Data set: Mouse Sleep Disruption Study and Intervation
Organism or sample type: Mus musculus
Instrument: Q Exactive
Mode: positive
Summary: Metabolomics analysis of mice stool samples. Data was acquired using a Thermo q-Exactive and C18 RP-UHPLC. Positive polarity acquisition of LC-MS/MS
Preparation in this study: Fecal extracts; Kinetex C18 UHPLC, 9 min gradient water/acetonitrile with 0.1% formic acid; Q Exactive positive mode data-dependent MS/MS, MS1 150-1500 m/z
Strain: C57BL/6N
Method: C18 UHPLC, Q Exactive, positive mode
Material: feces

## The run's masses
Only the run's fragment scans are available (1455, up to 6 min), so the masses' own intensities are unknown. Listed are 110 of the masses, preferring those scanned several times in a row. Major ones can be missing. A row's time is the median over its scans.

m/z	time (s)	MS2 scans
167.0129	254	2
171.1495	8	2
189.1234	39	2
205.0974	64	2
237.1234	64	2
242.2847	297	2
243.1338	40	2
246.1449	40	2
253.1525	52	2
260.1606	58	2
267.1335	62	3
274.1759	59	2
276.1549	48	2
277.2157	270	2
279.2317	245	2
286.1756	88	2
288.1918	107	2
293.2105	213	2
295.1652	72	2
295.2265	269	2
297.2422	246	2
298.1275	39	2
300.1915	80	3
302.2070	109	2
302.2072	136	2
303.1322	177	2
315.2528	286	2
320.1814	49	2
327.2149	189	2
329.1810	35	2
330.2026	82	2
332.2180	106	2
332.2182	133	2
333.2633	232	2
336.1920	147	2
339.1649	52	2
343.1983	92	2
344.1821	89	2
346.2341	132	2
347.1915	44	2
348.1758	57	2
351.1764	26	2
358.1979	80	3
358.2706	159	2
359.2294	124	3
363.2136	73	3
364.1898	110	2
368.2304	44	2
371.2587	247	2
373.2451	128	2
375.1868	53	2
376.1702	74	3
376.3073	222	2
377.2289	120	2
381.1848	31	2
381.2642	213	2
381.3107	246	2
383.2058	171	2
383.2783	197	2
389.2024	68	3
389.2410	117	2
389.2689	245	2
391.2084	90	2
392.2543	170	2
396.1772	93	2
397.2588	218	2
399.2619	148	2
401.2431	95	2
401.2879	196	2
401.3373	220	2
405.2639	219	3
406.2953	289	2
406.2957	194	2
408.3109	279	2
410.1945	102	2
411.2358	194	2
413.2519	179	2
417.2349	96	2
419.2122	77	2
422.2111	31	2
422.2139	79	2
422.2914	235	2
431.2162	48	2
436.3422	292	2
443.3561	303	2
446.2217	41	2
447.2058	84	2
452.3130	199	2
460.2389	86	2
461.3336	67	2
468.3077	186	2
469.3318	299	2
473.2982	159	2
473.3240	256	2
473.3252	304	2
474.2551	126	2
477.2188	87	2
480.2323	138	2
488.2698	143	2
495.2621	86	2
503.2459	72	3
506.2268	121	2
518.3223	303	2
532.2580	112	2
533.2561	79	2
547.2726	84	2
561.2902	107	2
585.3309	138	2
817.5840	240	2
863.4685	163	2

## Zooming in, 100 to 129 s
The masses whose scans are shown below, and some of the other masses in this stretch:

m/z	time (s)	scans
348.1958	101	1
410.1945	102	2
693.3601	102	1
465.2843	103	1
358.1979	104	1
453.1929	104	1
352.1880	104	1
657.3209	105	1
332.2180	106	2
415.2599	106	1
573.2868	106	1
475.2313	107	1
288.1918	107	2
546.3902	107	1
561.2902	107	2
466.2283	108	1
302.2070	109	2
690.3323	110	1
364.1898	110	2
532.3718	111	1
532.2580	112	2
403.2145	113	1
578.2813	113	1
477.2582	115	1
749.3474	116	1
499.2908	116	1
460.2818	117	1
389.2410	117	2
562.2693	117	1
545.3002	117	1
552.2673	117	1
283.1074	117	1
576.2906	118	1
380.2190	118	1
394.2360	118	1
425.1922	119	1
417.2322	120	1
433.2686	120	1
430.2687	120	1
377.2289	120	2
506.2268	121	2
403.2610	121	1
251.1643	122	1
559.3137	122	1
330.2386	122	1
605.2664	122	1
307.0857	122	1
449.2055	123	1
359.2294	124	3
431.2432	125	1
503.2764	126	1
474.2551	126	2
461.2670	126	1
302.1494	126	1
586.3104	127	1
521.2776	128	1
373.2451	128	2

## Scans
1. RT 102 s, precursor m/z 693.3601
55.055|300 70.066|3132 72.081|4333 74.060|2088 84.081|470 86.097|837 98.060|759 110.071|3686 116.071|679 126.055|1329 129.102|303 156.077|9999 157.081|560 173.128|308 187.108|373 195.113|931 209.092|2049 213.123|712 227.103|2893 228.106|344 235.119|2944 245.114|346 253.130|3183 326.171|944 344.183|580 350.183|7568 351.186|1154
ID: Best ion formula, uncertain: C31H49N8O10+. (p = 0.82).
Peak formulas, by exact mass:
- 70.066 C4H8N+
- 72.081 C4H10N+
- 74.060 C3H8NO+
- 84.081 C5H10N+
- 86.097 C5H12N+
- 98.060 C5H8NO+
- 110.071 C5H8N3+
- 116.071 C5H10NO2+
- 126.055 C6H8NO2+
- 156.077 C6H10N3O2+
- 195.113 C10H15N2O2+
- 209.092 C10H13N2O3+
- 213.123 C10H17N2O3+

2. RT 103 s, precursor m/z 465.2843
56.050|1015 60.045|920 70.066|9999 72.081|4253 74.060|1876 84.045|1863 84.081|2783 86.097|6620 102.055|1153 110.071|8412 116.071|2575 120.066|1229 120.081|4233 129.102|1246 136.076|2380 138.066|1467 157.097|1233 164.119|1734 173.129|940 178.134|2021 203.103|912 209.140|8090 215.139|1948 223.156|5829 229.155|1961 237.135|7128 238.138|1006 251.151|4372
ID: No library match. No confident formula. Fragments with one fitting formula: 116.071 C5H10NO2+, 102.055 C4H8NO2+, 86.097 C5H12N+, 84.081 C5H10N+, 84.045 C4H6NO+, 74.060 C3H8NO+, 72.081 C4H10N+, 70.066 C4H8N+, 60.045 C2H6NO+, 56.050 C3H6N+. Possible markers: 86.097 (leucine or isoleucine immonium), 84.081 (lysine or pipecolate immonium), 84.045 (glutamate or glutamine fragment).

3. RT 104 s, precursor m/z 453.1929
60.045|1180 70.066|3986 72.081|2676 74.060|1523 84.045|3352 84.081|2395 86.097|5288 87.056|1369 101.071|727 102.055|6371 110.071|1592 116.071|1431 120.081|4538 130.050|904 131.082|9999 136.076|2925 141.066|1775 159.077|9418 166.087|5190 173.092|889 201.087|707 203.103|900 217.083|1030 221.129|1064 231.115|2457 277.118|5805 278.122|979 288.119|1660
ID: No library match. No confident formula. Fragments with one fitting formula: 141.066 C6H9N2O2+, 130.050 C5H8NO3+, 116.071 C5H10NO2+, 102.055 C4H8NO2+, 101.071 C4H9N2O+, 87.056 C3H7N2O+, 86.097 C5H12N+, 84.081 C5H10N+, 84.045 C4H6NO+, 74.060 C3H8NO+, 72.081 C4H10N+, 70.066 C4H8N+, 60.045 C2H6NO+. Possible markers: 86.097 (leucine or isoleucine immonium), 84.081 (lysine or pipecolate immonium), 84.045 (glutamate or glutamine fragment).

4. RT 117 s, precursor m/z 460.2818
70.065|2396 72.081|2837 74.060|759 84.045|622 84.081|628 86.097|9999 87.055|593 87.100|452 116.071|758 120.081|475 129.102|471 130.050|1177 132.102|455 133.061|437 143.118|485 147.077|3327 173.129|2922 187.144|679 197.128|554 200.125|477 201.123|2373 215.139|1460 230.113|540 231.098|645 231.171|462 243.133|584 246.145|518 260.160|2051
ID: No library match. No confident formula. Fragments with one fitting formula: 147.077 C5H11N2O3+, 130.050 C5H8NO3+, 116.071 C5H10NO2+, 87.055 C3H7N2O+, 86.097 C5H12N+, 84.081 C5H10N+, 84.045 C4H6NO+, 74.060 C3H8NO+, 72.081 C4H10N+, 70.065 C4H8N+. Possible markers: 86.097 (leucine or isoleucine immonium), 70.065 (proline immonium).

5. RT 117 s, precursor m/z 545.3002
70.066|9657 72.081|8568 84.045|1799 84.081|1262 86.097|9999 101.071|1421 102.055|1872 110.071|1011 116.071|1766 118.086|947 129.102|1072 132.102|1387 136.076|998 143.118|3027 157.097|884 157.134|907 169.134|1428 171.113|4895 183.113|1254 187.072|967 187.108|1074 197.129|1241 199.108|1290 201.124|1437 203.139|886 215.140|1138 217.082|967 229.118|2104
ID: Best ion formula, uncertain: C24H42N5O9+. What was isolated is the M+1 isotope of that ion. (p = 0.53)

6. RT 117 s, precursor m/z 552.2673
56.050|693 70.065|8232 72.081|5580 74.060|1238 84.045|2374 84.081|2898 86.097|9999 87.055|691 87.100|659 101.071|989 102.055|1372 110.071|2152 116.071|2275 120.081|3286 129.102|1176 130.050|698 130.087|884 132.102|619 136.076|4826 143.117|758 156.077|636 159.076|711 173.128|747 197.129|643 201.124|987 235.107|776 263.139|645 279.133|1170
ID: Best ion formula, uncertain: C23H39N5NaO9+. Another ion of the same compound would help confirm this. (p = 0.64).
Peak formulas, by exact mass:
- 56.050 C3H6N+
- 70.065 C4H8N+
- 72.081 C4H10N+
- 74.060 C3H8NO+
- 84.045 C4H6NO+
- 84.081 C5H10N+
- 86.097 C5H12N+
- 87.055 C3H7N2O+
- 101.071 C4H9N2O+
- 102.055 C4H8NO2+
- 110.071 C5H8N3+
- 116.071 C5H10NO2+
- 129.102 C6H13N2O+
- 130.050 C5H8NO3+
- 130.087 C6H12NO2+
- 132.102 C6H14NO2+
- 136.076 C8H10NO+
- 143.117 C7H15N2O+
- 156.077 C6H10N3O2+
- 159.076 C6H11N2O3+
- 173.128 C8H17N2O2+
- 197.129 C10H17N2O2+
- 201.124 C9H17N2O3+
- 263.139 C14H19N2O3+

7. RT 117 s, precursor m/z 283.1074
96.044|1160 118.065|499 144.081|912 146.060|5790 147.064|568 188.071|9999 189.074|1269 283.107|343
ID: Best ion formula, uncertain: C16H15N2O3+. A better scan would help confirm this. (p = 0.89).
Peak formulas, by exact mass:
- 96.044 C5H6NO+
- 118.065 C8H8N+
- 144.081 C10H10N+
- 146.060 C9H8NO+
- 188.071 C11H10NO2+ (loss of C5H5NO)
- 283.107 C16H15N2O3+ precursor
Chance of each structure for C16H15N2O3 [M]+:
- O=C(O)C(Cc1c[nH]c2ccccc12)[n+]1cccc(O)c1 (in silico) 0.18
- none of these 0.82

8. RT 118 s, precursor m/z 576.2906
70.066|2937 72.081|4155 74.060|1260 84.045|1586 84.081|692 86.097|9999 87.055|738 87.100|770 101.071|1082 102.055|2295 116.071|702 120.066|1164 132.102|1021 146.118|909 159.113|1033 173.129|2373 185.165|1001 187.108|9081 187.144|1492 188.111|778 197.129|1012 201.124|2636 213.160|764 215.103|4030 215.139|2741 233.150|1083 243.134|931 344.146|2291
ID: Ion C24H42N5O11+, likely [M+H]+ of C24H41N5O11; structure open. A better scan would help confirm this. (p = 0.90).
Peak formulas, by exact mass:
- 70.066 C4H8N+
- 72.081 C4H10N+
- 74.060 C3H8NO+
- 84.045 C4H6NO+
- 84.081 C5H10N+
- 86.097 C5H12N+
- 87.055 C3H7N2O+
- 101.071 C4H9N2O+
- 102.055 C4H8NO2+
- 116.071 C5H10NO2+
- 132.102 C6H14NO2+
- 146.118 C7H16NO2+
- 159.113 C7H15N2O2+
- 173.129 C8H17N2O2+
- 185.165 C10H21N2O+
- 187.108 C8H15N2O3+
- 187.144 C9H19N2O2+
- 197.129 C10H17N2O2+
- 201.124 C9H17N2O3+
- 213.160 C11H21N2O2+
- 215.103 C9H15N2O4+
- 215.139 C10H19N2O3+
- 233.150 C10H21N2O4+
- 243.134 C11H19N2O4+
- 344.146 C14H22N3O7+

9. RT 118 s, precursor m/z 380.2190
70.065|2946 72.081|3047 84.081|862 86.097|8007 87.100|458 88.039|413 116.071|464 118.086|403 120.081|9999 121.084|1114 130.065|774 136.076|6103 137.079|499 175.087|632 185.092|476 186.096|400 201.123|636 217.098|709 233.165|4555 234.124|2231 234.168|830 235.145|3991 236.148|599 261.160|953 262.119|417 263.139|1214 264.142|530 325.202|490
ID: Ion C19H30N3O5+, likely [M+H]+ of C19H29N3O5; structure open. (p = 0.96).
Peak formulas, by exact mass:
- 70.065 C4H8N+
- 72.081 C4H10N+
- 84.081 C5H10N+
- 86.097 C5H12N+
- 88.039 C3H6NO2+
- 116.071 C5H10NO2+
- 118.086 C5H12NO2+
- 130.065 C9H8N+
- 136.076 C8H10NO+
- 175.087 C10H11N2O+
- 185.092 C8H13N2O3+
- 201.123 C9H17N2O3+
- 217.098 C12H13N2O2+
- 233.165 C14H21N2O+
- 234.124 C12H16N3O2+
- 235.145 C13H19N2O2+
- 261.160 C15H21N2O2+
- 262.119 C13H16N3O3+
- 263.139 C14H19N2O3+
- 325.202 C18H29O5+ (loss of CHN3)
Chance of each structure for C19H29N3O5 [M+H]+:
- Ile-Phe-Thr, CCC(C)C(N)C(=O)NC(Cc1ccccc1)C(=O)NC(C(=O)O)C(C)O 0.11
- Leu-Phe-Thr, CC(C)CC(N)C(=O)NC(Cc1ccccc1)C(=O)NC(C(=O)O)C(C)O 0.10
- none of these 0.79

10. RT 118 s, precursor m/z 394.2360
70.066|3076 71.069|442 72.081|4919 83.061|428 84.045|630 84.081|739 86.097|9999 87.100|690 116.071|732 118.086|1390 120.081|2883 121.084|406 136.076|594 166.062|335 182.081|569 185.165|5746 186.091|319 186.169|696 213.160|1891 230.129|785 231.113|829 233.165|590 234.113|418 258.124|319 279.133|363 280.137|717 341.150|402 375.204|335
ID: Ion C20H32N3O5+, likely [M+H]+ of C20H31N3O5; structure open. (p = 0.96). Class: Polypeptides.
Peak formulas, by exact mass:
- 70.066 C4H8N+
- 72.081 C4H10N+
- 83.061 C4H7N2+
- 84.045 C4H6NO+
- 84.081 C5H10N+
- 86.097 C5H12N+
- 116.071 C5H10NO2+
- 118.086 C5H12NO2+
- 136.076 C8H10NO+
- 182.081 C9H12NO3+
- 185.165 C10H21N2O+
- 213.160 C11H21N2O2+
- 230.129 C13H16N3O+
- 231.113 C13H15N2O2+
- 233.165 C14H21N2O+
- 234.113 C13H16NO3+
Chance of each structure for C20H31N3O5 [M+H]+:
- Ile-Val-Tyr, CCC(C)C(N)C(=O)NC(C(=O)NC(Cc1ccc(O)cc1)C(=O)O)C(C)C 0.06
- Val-Ile-Tyr, CCC(C)C(NC(=O)C(N)C(C)C)C(=O)NC(Cc1ccc(O)cc1)C(=O)O 0.05
- none of these 0.89

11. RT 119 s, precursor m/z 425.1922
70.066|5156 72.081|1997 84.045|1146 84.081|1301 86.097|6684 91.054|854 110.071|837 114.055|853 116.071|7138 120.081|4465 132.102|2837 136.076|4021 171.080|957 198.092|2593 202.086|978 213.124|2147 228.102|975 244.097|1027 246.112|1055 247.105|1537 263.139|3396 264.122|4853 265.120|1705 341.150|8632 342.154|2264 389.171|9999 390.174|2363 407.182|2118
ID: Ion C20H29N2O8+, likely [M+H]+ of C20H28N2O8; structure open. (p = 0.89).
Peak formulas, by exact mass:
- 70.066 C4H8N+
- 72.081 C4H10N+
- 84.045 C4H6NO+
- 84.081 C5H10N+
- 86.097 C5H12N+
- 91.054 C7H7+
- 114.055 C5H8NO2+
- 116.071 C5H10NO2+
- 132.102 C6H14NO2+
- 136.076 C8H10NO+
- 171.080 C12H11O+
- 198.092 C13H12NO+
- 202.086 C12H12NO2+
- 213.124 C10H17N2O3+
- 228.102 C14H14NO2+
- 244.097 C14H14NO3+
- 246.112 C14H16NO3+
- 263.139 C14H19N2O3+
- 264.122 C14H18NO4+
- 265.120 C13H17N2O4+
- 341.150 C19H21N2O4+
- 389.171 C20H25N2O6+ (loss of 2 H2O)
- 407.182 C20H27N2O7+ (loss of H2O)
Chance of each structure for C20H28N2O8 [M+H]+:
- O=C(CNC(Cc1ccccc1)C(=O)N1CCCC1C(=O)O)C(O)C(O)C(O)CO (in silico) 0.12
- O=C(O)C1CCCN1C(=O)C(Cc1ccccc1)NCC1(O)OC(CO)C(O)C1O (in silico) 0.04
- none of these 0.84

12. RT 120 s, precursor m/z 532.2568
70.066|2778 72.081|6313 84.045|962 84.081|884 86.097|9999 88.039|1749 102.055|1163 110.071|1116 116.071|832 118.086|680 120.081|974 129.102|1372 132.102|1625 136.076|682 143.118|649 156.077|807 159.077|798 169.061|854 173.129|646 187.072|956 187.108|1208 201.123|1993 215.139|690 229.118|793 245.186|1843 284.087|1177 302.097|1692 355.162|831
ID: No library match. No confident formula. Fragments with one fitting formula: 118.086 C5H12NO2+, 116.071 C5H10NO2+, 102.055 C4H8NO2+, 88.039 C3H6NO2+, 86.097 C5H12N+, 84.081 C5H10N+, 84.045 C4H6NO+, 72.081 C4H10N+, 70.066 C4H8N+. Possible markers: 86.097 (leucine or isoleucine immonium), 70.066 (proline immonium).

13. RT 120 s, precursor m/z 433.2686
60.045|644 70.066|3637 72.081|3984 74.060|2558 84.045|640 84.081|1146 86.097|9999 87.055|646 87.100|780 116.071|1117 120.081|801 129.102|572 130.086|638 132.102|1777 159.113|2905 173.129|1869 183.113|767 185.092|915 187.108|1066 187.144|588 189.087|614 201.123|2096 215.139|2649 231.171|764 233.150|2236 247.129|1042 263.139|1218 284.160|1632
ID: Ion C19H37N4O7+, likely [M+H]+ of C19H36N4O7; structure open. (p = 0.80).
Peak formulas, by exact mass:
- 60.045 C2H6NO+
- 70.066 C4H8N+
- 72.081 C4H10N+
- 74.060 C3H8NO+
- 84.045 C4H6NO+
- 84.081 C5H10N+
- 86.097 C5H12N+
- 87.055 C3H7N2O+
- 116.071 C5H10NO2+
- 129.102 C6H13N2O+
- 130.086 C6H12NO2+
- 132.102 C6H14NO2+
- 159.113 C7H15N2O2+
- 173.129 C8H17N2O2+
- 183.113 C9H15N2O2+
- 185.092 C8H13N2O3+
- 187.108 C8H15N2O3+
- 187.144 C9H19N2O2+
- 189.087 C7H13N2O4+
- 201.123 C9H17N2O3+
- 215.139 C10H19N2O3+
- 231.171 C11H23N2O3+
- 233.150 C10H21N2O4+
- 247.129 C10H19N2O5+
- 284.160 C13H22N3O4+

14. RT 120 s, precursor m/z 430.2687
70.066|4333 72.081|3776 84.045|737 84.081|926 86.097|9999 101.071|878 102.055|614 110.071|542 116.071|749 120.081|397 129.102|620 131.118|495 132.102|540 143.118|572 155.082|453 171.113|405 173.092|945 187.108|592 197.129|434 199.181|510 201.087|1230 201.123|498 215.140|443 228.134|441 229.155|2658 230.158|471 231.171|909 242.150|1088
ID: Best ion formula, uncertain: C19H36N5O6+. A better scan would help confirm this. (p = 0.71).
Peak formulas, by exact mass:
- 70.066 C4H8N+
- 72.081 C4H10N+
- 84.045 C4H6NO+
- 84.081 C5H10N+
- 86.097 C5H12N+
- 101.071 C4H9N2O+
- 102.055 C4H8NO2+
- 110.071 C5H8N3+
- 116.071 C5H10NO2+
- 129.102 C6H13N2O+
- 131.118 C6H15N2O+
- 132.102 C6H14NO2+
- 143.118 C7H15N2O+
- 155.082 C7H11N2O2+
- 171.113 C8H15N2O2+
- 173.092 C7H13N2O3+
- 187.108 C8H15N2O3+
- 197.129 C10H17N2O2+
- 199.181 C11H23N2O+
- 201.087 C8H13N2O4+
- 201.123 C9H17N2O3+
- 215.140 C10H19N2O3+
- 228.134 C10H18N3O3+
- 229.155 C11H21N2O3+
- 231.171 C11H23N2O3+
- 242.150 C11H20N3O3+

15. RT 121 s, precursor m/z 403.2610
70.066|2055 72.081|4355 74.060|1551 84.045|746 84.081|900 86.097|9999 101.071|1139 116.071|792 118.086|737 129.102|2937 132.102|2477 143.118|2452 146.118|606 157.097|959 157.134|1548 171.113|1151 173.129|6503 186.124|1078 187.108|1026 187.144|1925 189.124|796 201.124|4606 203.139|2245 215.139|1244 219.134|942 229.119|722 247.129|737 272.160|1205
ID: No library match. Formula candidates: C20H39N2O4S+, score 0.11. Fragments with one fitting formula: 118.086 C5H12NO2+, 116.071 C5H10NO2+, 101.071 C4H9N2O+, 86.097 C5H12N+, 84.081 C5H10N+, 84.045 C4H6NO+, 74.060 C3H8NO+, 72.081 C4H10N+, 70.066 C4H8N+. Possible markers: 86.097 (leucine or isoleucine immonium), 70.066 (proline immonium).

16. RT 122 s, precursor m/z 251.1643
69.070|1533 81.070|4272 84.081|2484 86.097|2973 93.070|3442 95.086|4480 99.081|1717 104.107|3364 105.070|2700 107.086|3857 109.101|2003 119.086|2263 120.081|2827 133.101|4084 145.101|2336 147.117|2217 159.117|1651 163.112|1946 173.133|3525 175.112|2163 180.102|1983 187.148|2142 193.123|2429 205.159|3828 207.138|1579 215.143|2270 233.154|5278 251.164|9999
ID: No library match. No confident formula. Mass differences fit H2O to 233.154, 2 H2O to 215.143, CH2O2 to 205.159, CH2O2 + H2O to 187.148. Fragments with one fitting formula: 173.133 C13H17+, 159.117 C12H15+, 147.117 C11H15+, 145.101 C11H13+, 133.101 C10H13+, 119.086 C9H11+, 109.101 C8H13+, 107.086 C8H11+, 105.070 C8H9+, 104.107 C5H14NO+, 95.086 C7H11+, 93.070 C7H9+, 86.097 C5H12N+, 84.081 C5H10N+, 81.070 C6H9+, 69.070 C5H9+. Possible markers: 104.107 (choline), 86.097 (leucine or isoleucine immonium), 84.081 (lysine or pipecolate immonium).

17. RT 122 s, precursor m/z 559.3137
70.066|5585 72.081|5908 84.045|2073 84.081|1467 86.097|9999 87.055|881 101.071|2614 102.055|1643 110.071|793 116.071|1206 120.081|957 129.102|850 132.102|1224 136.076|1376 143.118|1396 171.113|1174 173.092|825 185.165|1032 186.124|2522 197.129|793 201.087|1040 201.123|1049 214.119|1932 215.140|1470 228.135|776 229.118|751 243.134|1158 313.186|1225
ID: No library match. No confident formula. Fragments with one fitting formula: 116.071 C5H10NO2+, 102.055 C4H8NO2+, 101.071 C4H9N2O+, 87.055 C3H7N2O+, 86.097 C5H12N+, 84.081 C5H10N+, 84.045 C4H6NO+, 72.081 C4H10N+, 70.066 C4H8N+. Possible markers: 86.097 (leucine or isoleucine immonium), 84.045 (glutamate or glutamine fragment), 70.066 (proline immonium).

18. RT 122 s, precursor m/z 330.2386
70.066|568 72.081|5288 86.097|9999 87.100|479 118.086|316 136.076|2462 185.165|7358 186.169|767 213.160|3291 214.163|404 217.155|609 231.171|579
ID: Ion C16H32N3O4+, likely [M+H]+ of C16H31N3O4; structure open. (p = 1.00).
Peak formulas, by exact mass:
- 70.066 C4H8N+
- 72.081 C4H10N+
- 86.097 C5H12N+
- 136.076 C8H10NO+
- 185.165 C10H21N2O+
- 213.160 C11H21N2O2+
- 217.155 C10H21N2O3+
- 231.171 C11H23N2O3+ (loss of C5H9NO)
Chance of each structure for C16H31N3O4 [M+H]+:
- Leu-Val-Val, CC(C)CC(N)C(=O)NC(C(=O)NC(C(=O)O)C(C)C)C(C)C 0.11
- Ile-Val-Val, CCC(C)C(N)C(=O)NC(C(=O)NC(C(=O)O)C(C)C)C(C)C 0.05
- Val-Ile-Val, CCC(C)C(NC(=O)C(N)C(C)C)C(=O)NC(C(=O)O)C(C)C 0.05
- Val-Leu-Val, CC(C)CC(NC(=O)C(N)C(C)C)C(=O)NC(C(=O)O)C(C)C 0.03
- none of these 0.76

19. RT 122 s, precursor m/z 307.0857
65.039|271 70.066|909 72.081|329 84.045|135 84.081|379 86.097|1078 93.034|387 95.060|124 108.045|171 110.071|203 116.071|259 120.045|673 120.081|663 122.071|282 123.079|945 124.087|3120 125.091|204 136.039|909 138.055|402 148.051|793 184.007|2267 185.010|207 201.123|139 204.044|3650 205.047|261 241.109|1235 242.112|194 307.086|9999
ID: [M+H]+ of C13H14N4O3S, probably Cc1cc(C)nc(NS(=O)(=O)c2ccc(NC=O)cc2)n1. (p = 0.71).
Peak formulas, by exact mass:
- 65.039 C5H5+
- 70.066 C4H8N+
- 72.081 C4H10N+
- 84.081 C5H10N+
- 93.034 C6H5O+
- 108.045 C6H6NO+
- 110.071 C5H8N3+
- 116.071 C5H10NO2+
- 120.045 C7H6NO+
- 122.071 C6H8N3+
- 123.079 C6H9N3+•
- 124.087 C6H10N3+
- 136.039 C7H6NO2+
- 138.055 C7H8NO2+
- 148.051 C7H6N3O+
- 184.007 C7H6NO3S+
- 204.044 C6H10N3O3S+
- 241.109 C13H13N4O+ (loss of H2O2S)
- 307.086 C13H15N4O3S+ precursor
Chance of each structure for C13H14N4O3S [M+H]+:
- Cc1cc(C)nc(NS(=O)(=O)c2ccc(NC=O)cc2)n1 0.71
- none of these 0.29

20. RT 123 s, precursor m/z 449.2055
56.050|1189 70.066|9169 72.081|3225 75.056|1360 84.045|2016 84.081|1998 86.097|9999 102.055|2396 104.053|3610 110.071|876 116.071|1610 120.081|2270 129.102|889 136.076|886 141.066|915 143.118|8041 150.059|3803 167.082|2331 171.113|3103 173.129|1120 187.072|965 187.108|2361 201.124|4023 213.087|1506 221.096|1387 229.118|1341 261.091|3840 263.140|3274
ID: Best ion formula, uncertain: C18H33N4O7S+. (p = 0.78).
Peak formulas, by exact mass:
- 56.050 C3H6N+
- 70.066 C4H8N+
- 72.081 C4H10N+
- 75.056 C2H7N2O+
- 84.045 C4H6NO+
- 84.081 C5H10N+
- 86.097 C5H12N+
- 102.055 C4H8NO2+
- 104.053 C4H10NS+
- 110.071 C5H8N3+
- 116.071 C5H10NO2+
- 129.102 C6H13N2O+
- 136.076 C8H10NO+
- 141.066 C6H9N2O2+
- 143.118 C7H15N2O+
- 150.059 C5H12NO2S+
- 167.082 C8H11N2O2+
- 171.113 C8H15N2O2+
- 173.129 C8H17N2O2+
- 187.072 C7H11N2O4+
- 187.108 C8H15N2O3+
- 201.124 C9H17N2O3+
- 213.087 C9H13N2O4+
- 229.118 C10H17N2O4+
- 261.091 C10H17N2O4S+
- 263.140 C14H19N2O3+

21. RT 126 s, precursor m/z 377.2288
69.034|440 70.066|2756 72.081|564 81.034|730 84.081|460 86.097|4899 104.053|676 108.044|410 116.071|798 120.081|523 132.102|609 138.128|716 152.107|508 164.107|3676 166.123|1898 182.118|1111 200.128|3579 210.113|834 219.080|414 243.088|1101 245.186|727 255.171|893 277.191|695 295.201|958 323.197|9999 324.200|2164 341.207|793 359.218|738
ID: Ion C17H33N2O7+, likely [M+H]+ of C17H32N2O7; structure open. (p = 0.89).
Peak formulas, by exact mass:
- 69.034 C4H5O+
- 70.066 C4H8N+
- 72.081 C4H10N+
- 81.034 C5H5O+
- 84.081 C5H10N+
- 86.097 C5H12N+
- 108.044 C6H6NO+
- 116.071 C5H10NO2+
- 132.102 C6H14NO2+
- 138.128 C9H16N+
- 152.107 C9H14NO+
- 164.107 C10H14NO+
- 166.123 C10H16NO+
- 182.118 C10H16NO2+
- 200.128 C10H18NO3+
- 245.186 C12H25N2O3+
- 255.171 C13H23N2O3+
- 277.191 C16H25N2O2+
- 295.201 C16H27N2O3+
- 323.197 C17H27N2O4+ (loss of 3 H2O)
- 341.207 C17H29N2O5+ (loss of 2 H2O)
- 359.218 C17H31N2O6+ (loss of H2O)

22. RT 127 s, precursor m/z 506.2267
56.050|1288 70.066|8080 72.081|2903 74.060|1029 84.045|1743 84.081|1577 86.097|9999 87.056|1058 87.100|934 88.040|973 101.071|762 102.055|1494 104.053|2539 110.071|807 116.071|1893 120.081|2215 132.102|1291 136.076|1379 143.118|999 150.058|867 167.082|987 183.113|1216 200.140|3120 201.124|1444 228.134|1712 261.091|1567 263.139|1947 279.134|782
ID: Best ion formula, uncertain: C20H36N5O8S+. (p = 0.52).
Peak formulas, by exact mass:
- 56.050 C3H6N+
- 70.066 C4H8N+
- 72.081 C4H10N+
- 74.060 C3H8NO+
- 84.045 C4H6NO+
- 84.081 C5H10N+
- 86.097 C5H12N+
- 87.056 C3H7N2O+
- 88.040 C3H6NO2+
- 101.071 C4H9N2O+
- 102.055 C4H8NO2+
- 104.053 C4H10NS+
- 110.071 C5H8N3+
- 116.071 C5H10NO2+
- 132.102 C6H14NO2+
- 136.076 C8H10NO+
- 143.118 C7H15N2O+
- 150.058 C5H12NO2S+
- 167.082 C8H11N2O2+
- 183.113 C9H15N2O2+
- 200.140 C9H18N3O2+
- 201.124 C9H17N2O3+
- 228.134 C10H18N3O3+
- 263.139 C14H19N2O3+
- 279.134 C14H19N2O4+

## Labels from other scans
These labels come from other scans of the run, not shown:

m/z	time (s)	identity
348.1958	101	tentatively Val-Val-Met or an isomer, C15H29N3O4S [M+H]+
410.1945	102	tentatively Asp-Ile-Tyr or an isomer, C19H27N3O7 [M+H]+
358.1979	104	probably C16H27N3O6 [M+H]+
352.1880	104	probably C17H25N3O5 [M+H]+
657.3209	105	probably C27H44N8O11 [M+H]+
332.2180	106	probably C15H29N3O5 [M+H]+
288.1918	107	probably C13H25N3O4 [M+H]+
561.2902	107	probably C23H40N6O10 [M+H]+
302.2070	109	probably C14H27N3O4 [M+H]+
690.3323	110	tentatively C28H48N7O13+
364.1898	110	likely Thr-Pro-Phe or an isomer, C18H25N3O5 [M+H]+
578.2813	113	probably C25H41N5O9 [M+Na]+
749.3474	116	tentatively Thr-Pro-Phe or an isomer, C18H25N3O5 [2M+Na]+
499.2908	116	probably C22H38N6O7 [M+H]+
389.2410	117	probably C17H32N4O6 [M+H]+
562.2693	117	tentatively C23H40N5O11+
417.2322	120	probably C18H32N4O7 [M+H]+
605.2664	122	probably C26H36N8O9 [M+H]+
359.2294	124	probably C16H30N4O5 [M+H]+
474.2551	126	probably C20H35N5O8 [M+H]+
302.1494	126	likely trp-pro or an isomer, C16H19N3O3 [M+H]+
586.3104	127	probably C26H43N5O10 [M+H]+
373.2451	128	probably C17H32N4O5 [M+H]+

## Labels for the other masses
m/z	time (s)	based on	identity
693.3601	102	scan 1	tentatively C31H49N8O10+
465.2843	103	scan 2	unassigned
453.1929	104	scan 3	unassigned
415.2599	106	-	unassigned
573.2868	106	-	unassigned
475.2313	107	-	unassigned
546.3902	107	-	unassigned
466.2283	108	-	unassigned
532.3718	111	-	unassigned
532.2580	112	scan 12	unassigned
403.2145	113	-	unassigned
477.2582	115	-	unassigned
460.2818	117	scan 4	unassigned
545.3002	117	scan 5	perhaps an isotope peak of C24H42N5O9+
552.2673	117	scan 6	tentatively C23H39N5NaO9+
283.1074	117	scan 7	tentatively C16H15N2O3+
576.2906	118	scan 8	probably C24H41N5O11 [M+H]+
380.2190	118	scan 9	probably C19H29N3O5 [M+H]+
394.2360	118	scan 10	probably C20H31N3O5 [M+H]+
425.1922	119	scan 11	probably C20H28N2O8 [M+H]+
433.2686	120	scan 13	probably C19H36N4O7 [M+H]+
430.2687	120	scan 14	tentatively C19H36N5O6+
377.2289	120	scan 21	probably C17H32N2O7 [M+H]+
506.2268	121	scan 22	tentatively C20H36N5O8S+
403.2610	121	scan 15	unassigned
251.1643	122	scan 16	unassigned
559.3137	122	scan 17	unassigned
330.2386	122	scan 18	probably C16H31N3O4 [M+H]+
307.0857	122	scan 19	likely Cc1cc(C)nc(NS(=O)(=O)c2ccc(NC=O)cc2)n1, C13H14N4O3S [M+H]+
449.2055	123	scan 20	tentatively C18H33N4O7S+
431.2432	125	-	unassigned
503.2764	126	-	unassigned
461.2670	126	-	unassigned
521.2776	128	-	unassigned